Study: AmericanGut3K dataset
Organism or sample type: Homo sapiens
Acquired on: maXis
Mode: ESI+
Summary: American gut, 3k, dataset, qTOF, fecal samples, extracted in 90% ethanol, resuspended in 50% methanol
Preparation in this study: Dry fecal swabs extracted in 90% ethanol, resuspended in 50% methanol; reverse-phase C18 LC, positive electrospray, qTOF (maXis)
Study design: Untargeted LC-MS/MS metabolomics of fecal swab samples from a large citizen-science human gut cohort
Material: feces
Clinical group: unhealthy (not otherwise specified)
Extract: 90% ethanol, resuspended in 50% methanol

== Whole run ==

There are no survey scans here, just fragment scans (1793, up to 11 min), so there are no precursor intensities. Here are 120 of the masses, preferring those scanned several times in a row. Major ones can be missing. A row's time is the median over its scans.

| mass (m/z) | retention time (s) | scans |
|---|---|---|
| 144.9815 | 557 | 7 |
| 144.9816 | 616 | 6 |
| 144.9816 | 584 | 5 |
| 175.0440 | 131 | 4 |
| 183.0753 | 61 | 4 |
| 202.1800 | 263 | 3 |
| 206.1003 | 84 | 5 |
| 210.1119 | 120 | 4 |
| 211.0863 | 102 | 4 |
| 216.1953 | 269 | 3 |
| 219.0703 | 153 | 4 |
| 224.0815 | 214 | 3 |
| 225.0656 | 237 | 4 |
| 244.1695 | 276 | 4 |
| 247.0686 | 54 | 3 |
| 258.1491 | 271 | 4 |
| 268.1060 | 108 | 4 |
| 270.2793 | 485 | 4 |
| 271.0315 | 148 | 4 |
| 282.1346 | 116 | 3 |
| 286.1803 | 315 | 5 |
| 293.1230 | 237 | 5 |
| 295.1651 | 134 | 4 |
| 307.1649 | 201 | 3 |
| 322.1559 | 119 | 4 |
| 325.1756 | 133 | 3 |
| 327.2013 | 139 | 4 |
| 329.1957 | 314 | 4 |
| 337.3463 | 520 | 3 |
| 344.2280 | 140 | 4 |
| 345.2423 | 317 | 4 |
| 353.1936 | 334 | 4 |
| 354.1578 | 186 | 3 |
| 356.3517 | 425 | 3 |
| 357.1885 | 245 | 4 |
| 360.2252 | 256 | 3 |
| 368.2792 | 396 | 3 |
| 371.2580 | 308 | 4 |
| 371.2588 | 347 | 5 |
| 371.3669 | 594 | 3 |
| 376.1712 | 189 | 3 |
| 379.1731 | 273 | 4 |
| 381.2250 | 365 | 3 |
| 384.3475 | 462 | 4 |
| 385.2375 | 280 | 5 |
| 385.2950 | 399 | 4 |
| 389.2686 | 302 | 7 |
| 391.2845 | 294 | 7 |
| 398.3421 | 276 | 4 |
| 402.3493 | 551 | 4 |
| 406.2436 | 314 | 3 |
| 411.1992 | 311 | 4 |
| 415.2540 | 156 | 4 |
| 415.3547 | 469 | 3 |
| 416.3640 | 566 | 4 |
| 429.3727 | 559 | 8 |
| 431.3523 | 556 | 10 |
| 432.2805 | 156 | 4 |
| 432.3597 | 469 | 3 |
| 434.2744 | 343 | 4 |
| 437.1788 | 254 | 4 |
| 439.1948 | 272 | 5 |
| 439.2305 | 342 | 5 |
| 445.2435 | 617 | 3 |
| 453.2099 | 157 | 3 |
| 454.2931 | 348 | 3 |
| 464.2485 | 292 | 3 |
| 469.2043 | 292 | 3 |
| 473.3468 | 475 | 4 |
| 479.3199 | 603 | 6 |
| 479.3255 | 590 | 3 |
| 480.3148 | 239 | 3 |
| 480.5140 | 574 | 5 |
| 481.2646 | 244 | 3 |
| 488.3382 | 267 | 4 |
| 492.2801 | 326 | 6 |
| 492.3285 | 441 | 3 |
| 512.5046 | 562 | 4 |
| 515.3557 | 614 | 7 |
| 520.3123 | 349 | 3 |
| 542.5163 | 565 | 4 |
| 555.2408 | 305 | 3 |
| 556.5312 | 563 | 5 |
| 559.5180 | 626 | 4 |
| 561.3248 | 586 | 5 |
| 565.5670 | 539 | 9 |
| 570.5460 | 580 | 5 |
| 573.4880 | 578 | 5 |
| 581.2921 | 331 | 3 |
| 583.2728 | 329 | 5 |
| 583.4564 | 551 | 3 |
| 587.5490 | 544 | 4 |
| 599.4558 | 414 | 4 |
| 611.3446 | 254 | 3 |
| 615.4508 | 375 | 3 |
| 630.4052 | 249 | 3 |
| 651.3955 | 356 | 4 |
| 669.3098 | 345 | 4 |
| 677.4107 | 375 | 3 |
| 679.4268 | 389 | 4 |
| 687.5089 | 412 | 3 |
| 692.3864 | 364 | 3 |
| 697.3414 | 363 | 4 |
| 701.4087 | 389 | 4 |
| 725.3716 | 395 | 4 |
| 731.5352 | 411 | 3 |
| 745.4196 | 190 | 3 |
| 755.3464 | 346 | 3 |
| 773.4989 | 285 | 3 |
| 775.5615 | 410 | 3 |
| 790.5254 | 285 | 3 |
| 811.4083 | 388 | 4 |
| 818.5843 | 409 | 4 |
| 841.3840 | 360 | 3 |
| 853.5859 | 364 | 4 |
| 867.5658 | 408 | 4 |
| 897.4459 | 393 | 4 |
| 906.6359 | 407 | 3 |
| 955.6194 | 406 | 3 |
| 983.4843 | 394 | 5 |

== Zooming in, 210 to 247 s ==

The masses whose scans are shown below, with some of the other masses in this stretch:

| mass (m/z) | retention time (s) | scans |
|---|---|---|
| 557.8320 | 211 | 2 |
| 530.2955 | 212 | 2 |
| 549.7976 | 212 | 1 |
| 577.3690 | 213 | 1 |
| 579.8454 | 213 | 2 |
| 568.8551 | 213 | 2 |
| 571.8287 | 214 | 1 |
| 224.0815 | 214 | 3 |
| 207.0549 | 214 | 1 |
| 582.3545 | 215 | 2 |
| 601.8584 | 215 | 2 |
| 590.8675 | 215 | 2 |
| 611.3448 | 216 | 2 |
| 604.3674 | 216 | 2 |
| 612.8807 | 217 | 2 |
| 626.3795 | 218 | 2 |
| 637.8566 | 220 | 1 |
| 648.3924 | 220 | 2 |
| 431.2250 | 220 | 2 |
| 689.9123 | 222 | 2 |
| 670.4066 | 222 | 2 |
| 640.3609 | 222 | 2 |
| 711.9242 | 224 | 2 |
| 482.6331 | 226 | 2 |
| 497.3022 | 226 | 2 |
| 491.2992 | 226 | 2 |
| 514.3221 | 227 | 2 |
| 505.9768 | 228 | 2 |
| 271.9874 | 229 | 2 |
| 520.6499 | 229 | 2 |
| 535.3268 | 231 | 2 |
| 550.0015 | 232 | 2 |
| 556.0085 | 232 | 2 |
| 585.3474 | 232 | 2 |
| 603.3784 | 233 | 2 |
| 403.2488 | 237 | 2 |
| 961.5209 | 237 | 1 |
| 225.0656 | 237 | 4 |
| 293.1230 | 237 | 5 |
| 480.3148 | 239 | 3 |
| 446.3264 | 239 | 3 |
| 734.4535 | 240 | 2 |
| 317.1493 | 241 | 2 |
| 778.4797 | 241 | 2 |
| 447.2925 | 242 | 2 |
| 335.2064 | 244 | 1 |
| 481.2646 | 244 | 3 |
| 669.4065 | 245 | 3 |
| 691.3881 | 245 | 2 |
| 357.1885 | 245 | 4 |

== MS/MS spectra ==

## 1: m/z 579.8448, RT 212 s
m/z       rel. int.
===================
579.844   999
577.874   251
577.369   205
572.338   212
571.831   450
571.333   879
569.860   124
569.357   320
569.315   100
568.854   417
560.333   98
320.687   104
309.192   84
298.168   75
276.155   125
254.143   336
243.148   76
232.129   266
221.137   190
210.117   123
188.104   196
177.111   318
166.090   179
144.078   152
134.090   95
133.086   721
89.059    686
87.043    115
Low-mass fragments fit 133.086 C6H13O3+, 89.059 C4H9O2+, 87.043 C4H7O2+. Often a marker: 133.086 (polyethylene glycol unit), 89.059 (polyethylene glycol unit); isomers are possible. No confident formula. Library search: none.

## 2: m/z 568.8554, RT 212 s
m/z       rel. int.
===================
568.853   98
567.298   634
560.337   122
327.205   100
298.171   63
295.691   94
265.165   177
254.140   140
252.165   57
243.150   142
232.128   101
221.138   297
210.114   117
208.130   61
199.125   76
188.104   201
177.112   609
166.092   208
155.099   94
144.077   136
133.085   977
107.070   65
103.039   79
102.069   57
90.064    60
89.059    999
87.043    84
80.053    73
Low-mass fragments fit 107.070 C4H11O3+, 103.039 C4H7O3+, 89.059 C4H9O2+. Often a marker: 89.059 (polyethylene glycol unit); isomers are possible. No confident formula. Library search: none.

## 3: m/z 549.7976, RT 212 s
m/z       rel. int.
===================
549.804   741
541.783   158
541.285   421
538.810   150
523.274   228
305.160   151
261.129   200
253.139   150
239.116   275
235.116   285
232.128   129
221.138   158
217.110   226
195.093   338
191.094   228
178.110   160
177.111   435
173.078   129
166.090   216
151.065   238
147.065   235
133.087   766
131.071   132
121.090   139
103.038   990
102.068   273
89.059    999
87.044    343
Low-mass fragments fit 103.038 C4H7O3+, 87.044 C4H7O2+. No confident formula. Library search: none.

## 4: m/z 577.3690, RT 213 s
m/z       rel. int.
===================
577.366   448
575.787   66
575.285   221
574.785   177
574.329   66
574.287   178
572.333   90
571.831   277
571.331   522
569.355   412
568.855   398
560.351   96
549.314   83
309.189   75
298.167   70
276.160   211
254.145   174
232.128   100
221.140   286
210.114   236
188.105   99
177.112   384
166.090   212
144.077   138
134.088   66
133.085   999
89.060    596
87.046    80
Low-mass fragments fit 89.060 C4H9O2+. Often a marker: 89.060 (polyethylene glycol unit); isomers are possible. No confident formula. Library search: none.

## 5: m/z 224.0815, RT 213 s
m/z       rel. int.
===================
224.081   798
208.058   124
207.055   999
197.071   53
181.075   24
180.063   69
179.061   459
[M+H]+ of C13H9N3O, probably phenazine-1-carboxamide, NC(=O)c1cccc2nc3ccccc3nc12. Confidence 0.84.
Fragment ions:
- 224.081 = precursor
- 207.055 = C13H7N2O+
- 197.071 = C12H9N2O+
- 179.061 = C12H7N2+
Candidates for C13H9N3O [M+H]+, with the chance of each:
- phenazine-1-carboxamide, NC(=O)c1cccc2nc3ccccc3nc12 (0.84)
- not listed (0.16)

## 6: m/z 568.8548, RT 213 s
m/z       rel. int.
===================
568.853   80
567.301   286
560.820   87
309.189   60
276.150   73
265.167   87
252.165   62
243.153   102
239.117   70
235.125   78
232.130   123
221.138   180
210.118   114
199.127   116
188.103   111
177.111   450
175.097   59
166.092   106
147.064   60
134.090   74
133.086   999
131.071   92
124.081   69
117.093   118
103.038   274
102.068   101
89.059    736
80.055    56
Low-mass fragments fit 133.086 C6H13O3+, 103.038 C4H7O3+, 89.059 C4H9O2+. Often a marker: 133.086 (polyethylene glycol unit), 89.059 (polyethylene glycol unit); isomers are possible. No confident formula. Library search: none.

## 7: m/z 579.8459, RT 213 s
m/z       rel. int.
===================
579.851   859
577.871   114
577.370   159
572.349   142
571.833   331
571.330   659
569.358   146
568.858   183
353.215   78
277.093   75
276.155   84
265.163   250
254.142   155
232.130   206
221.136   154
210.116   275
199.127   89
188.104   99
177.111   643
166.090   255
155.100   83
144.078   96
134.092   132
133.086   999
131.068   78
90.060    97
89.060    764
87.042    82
Low-mass fragments fit 133.086 C6H13O3+, 89.060 C4H9O2+. Often a marker: 133.086 (polyethylene glycol unit), 89.060 (polyethylene glycol unit); isomers are possible. No confident formula. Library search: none.

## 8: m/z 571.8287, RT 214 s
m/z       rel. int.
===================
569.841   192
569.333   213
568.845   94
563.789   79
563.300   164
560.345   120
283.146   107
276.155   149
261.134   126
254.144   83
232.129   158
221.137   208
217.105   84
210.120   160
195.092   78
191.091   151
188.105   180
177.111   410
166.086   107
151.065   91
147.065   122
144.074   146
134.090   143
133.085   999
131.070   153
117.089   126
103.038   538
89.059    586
Low-mass fragments fit 131.070 C6H11O3+, 89.059 C4H9O2+. Often a marker: 89.059 (polyethylene glycol unit); isomers are possible. No confident formula. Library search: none.

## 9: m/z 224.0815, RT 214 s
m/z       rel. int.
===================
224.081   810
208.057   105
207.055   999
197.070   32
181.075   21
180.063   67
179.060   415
[M+H]+ of C13H9N3O, probably phenazine-1-carboxamide, NC(=O)c1cccc2nc3ccccc3nc12. Confidence 0.85.
Fragment ions:
- 224.081 = precursor
- 207.055 = C13H7N2O+
- 179.060 = C12H7N2+
Candidates for C13H9N3O [M+H]+, with the chance of each:
- phenazine-1-carboxamide, NC(=O)c1cccc2nc3ccccc3nc12 (0.85)
- not listed (0.15)

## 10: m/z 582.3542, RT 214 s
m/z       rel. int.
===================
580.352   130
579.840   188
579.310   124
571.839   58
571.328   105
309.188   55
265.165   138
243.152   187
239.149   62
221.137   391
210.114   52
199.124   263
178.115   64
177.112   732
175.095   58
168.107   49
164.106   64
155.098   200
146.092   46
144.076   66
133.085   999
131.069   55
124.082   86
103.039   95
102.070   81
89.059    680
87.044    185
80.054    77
Low-mass fragments fit 144.076 C5H10N3O2+, 133.085 C6H13O3+, 103.039 C4H7O3+, 89.059 C4H9O2+, 87.044 C4H7O2+. Often a marker: 133.085 (polyethylene glycol unit), 89.059 (polyethylene glycol unit); isomers are possible. No confident formula. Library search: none.

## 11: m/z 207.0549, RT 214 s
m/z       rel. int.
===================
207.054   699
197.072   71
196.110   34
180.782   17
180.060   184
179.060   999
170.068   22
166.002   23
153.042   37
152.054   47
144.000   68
Elutes with scan 5, and the two masses fit one molecule, C13H9N3O, as [M+H]+ there and [M+H-NH3]+ here. That would make the ion C13H7N2O+.
Fragment ions:
- 207.054 = precursor
- 179.060 = C12H7N2+

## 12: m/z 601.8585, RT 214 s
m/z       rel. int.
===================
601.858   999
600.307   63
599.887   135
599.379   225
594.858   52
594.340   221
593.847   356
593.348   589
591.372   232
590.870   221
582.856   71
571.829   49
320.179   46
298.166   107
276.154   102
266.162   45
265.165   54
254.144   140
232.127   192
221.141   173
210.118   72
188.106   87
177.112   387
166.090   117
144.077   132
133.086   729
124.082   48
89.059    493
Low-mass fragments fit 133.086 C6H13O3+, 89.059 C4H9O2+. Often a marker: 133.086 (polyethylene glycol unit), 89.059 (polyethylene glycol unit); isomers are possible. No confident formula. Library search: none.

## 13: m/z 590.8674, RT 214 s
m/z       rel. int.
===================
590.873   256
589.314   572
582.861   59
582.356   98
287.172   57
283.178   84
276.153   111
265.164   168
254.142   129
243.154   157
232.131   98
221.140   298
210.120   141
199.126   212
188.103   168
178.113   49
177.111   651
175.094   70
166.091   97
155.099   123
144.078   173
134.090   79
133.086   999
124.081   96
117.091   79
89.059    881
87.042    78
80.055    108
Low-mass fragments fit 133.086 C6H13O3+, 117.091 C6H13O2+, 89.059 C4H9O2+. Often a marker: 133.086 (polyethylene glycol unit), 89.059 (polyethylene glycol unit); isomers are possible. No confident formula. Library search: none.

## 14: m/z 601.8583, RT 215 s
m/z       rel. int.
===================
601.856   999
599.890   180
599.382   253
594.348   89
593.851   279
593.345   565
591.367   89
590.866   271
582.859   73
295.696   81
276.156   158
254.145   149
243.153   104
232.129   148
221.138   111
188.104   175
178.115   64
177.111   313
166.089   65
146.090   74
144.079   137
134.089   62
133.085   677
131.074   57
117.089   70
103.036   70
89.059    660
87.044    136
Low-mass fragments fit 89.059 C4H9O2+, 87.044 C4H7O2+. Often a marker: 89.059 (polyethylene glycol unit); isomers are possible. No confident formula. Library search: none.

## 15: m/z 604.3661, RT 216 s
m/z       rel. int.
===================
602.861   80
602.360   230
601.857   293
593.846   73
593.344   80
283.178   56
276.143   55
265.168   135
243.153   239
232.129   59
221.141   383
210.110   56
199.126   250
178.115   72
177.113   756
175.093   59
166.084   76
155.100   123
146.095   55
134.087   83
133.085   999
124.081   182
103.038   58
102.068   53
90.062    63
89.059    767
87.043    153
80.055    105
Best ion formula, uncertain: C30H54NO11+. This scan alone may not settle the call. Confidence 0.84.
Fragment ions:
- 276.143 = C12H22NO6+
- 221.141 = C13H19NO2+•
- 177.113 = C8H17O4+
- 133.085 = C6H13O3+
- 103.038 = C4H7O3+
- 89.059 = C4H9O2+
- 87.043 = C4H7O2+

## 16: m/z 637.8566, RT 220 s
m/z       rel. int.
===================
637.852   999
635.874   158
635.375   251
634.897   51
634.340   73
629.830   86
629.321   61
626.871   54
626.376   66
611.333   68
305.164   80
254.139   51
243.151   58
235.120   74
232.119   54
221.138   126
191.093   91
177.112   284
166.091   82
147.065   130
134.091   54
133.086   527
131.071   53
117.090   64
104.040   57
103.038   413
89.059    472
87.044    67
Low-mass fragments fit 133.086 C6H13O3+, 103.038 C4H7O3+, 89.059 C4H9O2+, 87.044 C4H7O2+. Often a marker: 133.086 (polyethylene glycol unit), 89.059 (polyethylene glycol unit); isomers are possible. No confident formula. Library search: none.

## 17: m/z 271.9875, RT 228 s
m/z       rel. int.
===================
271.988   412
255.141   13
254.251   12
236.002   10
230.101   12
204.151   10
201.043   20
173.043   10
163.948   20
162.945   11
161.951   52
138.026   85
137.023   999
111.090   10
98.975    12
Best ion formula, uncertain: C11H8Cl2NO3+. Confidence 0.78.
Fragment ions:
- 271.988 = precursor
- 161.951 = C5H2Cl2NO+
- 137.023 = C7H5O3+

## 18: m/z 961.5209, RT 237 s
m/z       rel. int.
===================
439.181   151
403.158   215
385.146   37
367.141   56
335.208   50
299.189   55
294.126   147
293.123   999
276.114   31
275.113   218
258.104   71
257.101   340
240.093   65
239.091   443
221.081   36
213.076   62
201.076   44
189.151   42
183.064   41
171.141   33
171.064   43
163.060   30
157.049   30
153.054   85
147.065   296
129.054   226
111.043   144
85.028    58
Low-mass fragments fit 153.054 C8H9O3+, 129.054 C6H9O3+, 85.028 C4H5O2+. No confident formula. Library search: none.

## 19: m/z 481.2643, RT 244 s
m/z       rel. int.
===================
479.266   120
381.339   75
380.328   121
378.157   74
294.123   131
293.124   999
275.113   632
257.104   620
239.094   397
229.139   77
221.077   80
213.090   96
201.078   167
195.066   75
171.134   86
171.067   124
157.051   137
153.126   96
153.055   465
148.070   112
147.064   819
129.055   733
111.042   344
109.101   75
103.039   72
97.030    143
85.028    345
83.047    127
Low-mass fragments fit 153.055 C8H9O3+, 109.101 C8H13+, 103.039 C4H7O3+, 85.028 C4H5O2+. No confident formula. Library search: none.

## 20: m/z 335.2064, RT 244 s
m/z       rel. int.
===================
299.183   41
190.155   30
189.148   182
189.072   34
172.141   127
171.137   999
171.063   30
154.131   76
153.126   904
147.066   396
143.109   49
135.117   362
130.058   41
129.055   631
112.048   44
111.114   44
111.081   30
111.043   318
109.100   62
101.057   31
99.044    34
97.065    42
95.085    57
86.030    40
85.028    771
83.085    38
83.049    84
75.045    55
Best ion formula, uncertain: C16H31O7+. Another ion of the same compound would help confirm this. Confidence 0.82.
Fragment ions:
- 299.183 = C16H27O5+
- 189.148 = C10H21O3+
- 171.137 = C10H19O2+
- 153.126 = C10H17O+
- 147.066 = C6H11O4+
- 135.117 = C10H15+
- 129.055 = C6H9O3+
- 111.043 = C6H7O2+
- 109.100 = C8H13+
- 97.065 = C6H9O+
- 95.085 = C7H11+
- 85.028 = C4H5O2+
- 83.049 = C5H7O+

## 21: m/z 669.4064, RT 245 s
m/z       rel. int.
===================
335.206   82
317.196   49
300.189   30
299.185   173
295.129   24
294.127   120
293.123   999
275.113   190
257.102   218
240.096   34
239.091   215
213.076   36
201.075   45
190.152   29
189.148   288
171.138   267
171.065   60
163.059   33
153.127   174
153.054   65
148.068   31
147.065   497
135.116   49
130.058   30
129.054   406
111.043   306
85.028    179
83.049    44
Low-mass fragments fit 171.138 C10H19O2+, 153.127 C10H17O+, 153.054 C8H9O3+, 129.054 C6H9O3+, 85.028 C4H5O2+. Candidate ion formulas, none certain: C32H61O14+ 0.25; C33H57N4O10+ 0.11. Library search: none.

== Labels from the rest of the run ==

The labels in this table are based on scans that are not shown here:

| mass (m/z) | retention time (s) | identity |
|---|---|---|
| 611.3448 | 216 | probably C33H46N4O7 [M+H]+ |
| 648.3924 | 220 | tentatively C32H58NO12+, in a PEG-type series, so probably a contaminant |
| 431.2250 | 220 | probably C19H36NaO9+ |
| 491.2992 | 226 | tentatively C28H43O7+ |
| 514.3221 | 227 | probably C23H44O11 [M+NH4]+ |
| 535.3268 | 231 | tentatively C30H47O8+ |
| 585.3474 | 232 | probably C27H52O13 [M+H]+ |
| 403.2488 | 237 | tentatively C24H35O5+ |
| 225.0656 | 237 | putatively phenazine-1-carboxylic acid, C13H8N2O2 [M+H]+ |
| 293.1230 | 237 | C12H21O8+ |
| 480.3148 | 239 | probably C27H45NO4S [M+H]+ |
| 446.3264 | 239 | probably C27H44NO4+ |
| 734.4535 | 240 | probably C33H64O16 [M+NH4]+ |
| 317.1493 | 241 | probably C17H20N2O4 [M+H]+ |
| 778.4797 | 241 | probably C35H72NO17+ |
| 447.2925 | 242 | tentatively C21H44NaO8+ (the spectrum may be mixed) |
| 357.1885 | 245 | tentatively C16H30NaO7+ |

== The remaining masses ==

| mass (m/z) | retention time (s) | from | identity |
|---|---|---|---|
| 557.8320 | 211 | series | likely an ethoxylated polymer, in a series with steps of C2H4O |
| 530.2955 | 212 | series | likely an ethoxylated polymer, in a series with steps of C2H4O |
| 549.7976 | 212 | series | likely an ethoxylated polymer, in a series with steps of C2H4O |
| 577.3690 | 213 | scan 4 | unknown |
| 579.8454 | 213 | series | likely an ethoxylated polymer, in a series with steps of C2H4O |
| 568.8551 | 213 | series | likely an ethoxylated polymer, in a series with steps of C2H4O |
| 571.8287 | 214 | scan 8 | unknown |
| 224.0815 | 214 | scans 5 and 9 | likely phenazine-1-carboxamide, C13H9N3O [M+H]+ |
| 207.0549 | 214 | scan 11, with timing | probably [M+H-NH3]+ of the molecule that gives 224.0815 (likely phenazine-1-carboxamide) |
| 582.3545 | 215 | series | likely an ethoxylated polymer, in a series with steps of C2H4O |
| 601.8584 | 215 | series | likely an ethoxylated polymer, in a series with steps of C2H4O |
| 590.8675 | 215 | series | likely an ethoxylated polymer, in a series with steps of C2H4O |
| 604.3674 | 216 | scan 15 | tentatively C30H54NO11+, in a PEG-type series, so probably a contaminant |
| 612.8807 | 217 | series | likely an ethoxylated polymer, in a series with steps of C2H4O |
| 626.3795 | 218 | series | likely an ethoxylated polymer, in a series with steps of C2H4O |
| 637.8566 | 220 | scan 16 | unknown |
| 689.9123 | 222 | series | likely an ethoxylated polymer, in a series with steps of C2H4O |
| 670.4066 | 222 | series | likely an ethoxylated polymer, in a series with steps of C2H4O |
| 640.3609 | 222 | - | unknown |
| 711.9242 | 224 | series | likely an ethoxylated polymer, in a series with steps of C2H4O |
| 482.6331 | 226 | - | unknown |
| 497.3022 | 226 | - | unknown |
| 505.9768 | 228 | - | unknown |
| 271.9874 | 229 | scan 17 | tentatively C11H8Cl2NO3+ |
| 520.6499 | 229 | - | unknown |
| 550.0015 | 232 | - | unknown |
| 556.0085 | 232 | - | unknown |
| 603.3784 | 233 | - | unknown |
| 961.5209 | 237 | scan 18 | unknown |
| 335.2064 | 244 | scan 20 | tentatively C16H31O7+ |
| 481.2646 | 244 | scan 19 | unknown |
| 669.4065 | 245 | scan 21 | unknown |
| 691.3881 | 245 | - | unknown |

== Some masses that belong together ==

- At 214 s, 2 masses probably come from one molecule, likely phenazine-1-carboxamide (C13H9N3O): 224.0815 [M+H]+ and 207.0549 [M+H-NH3]+.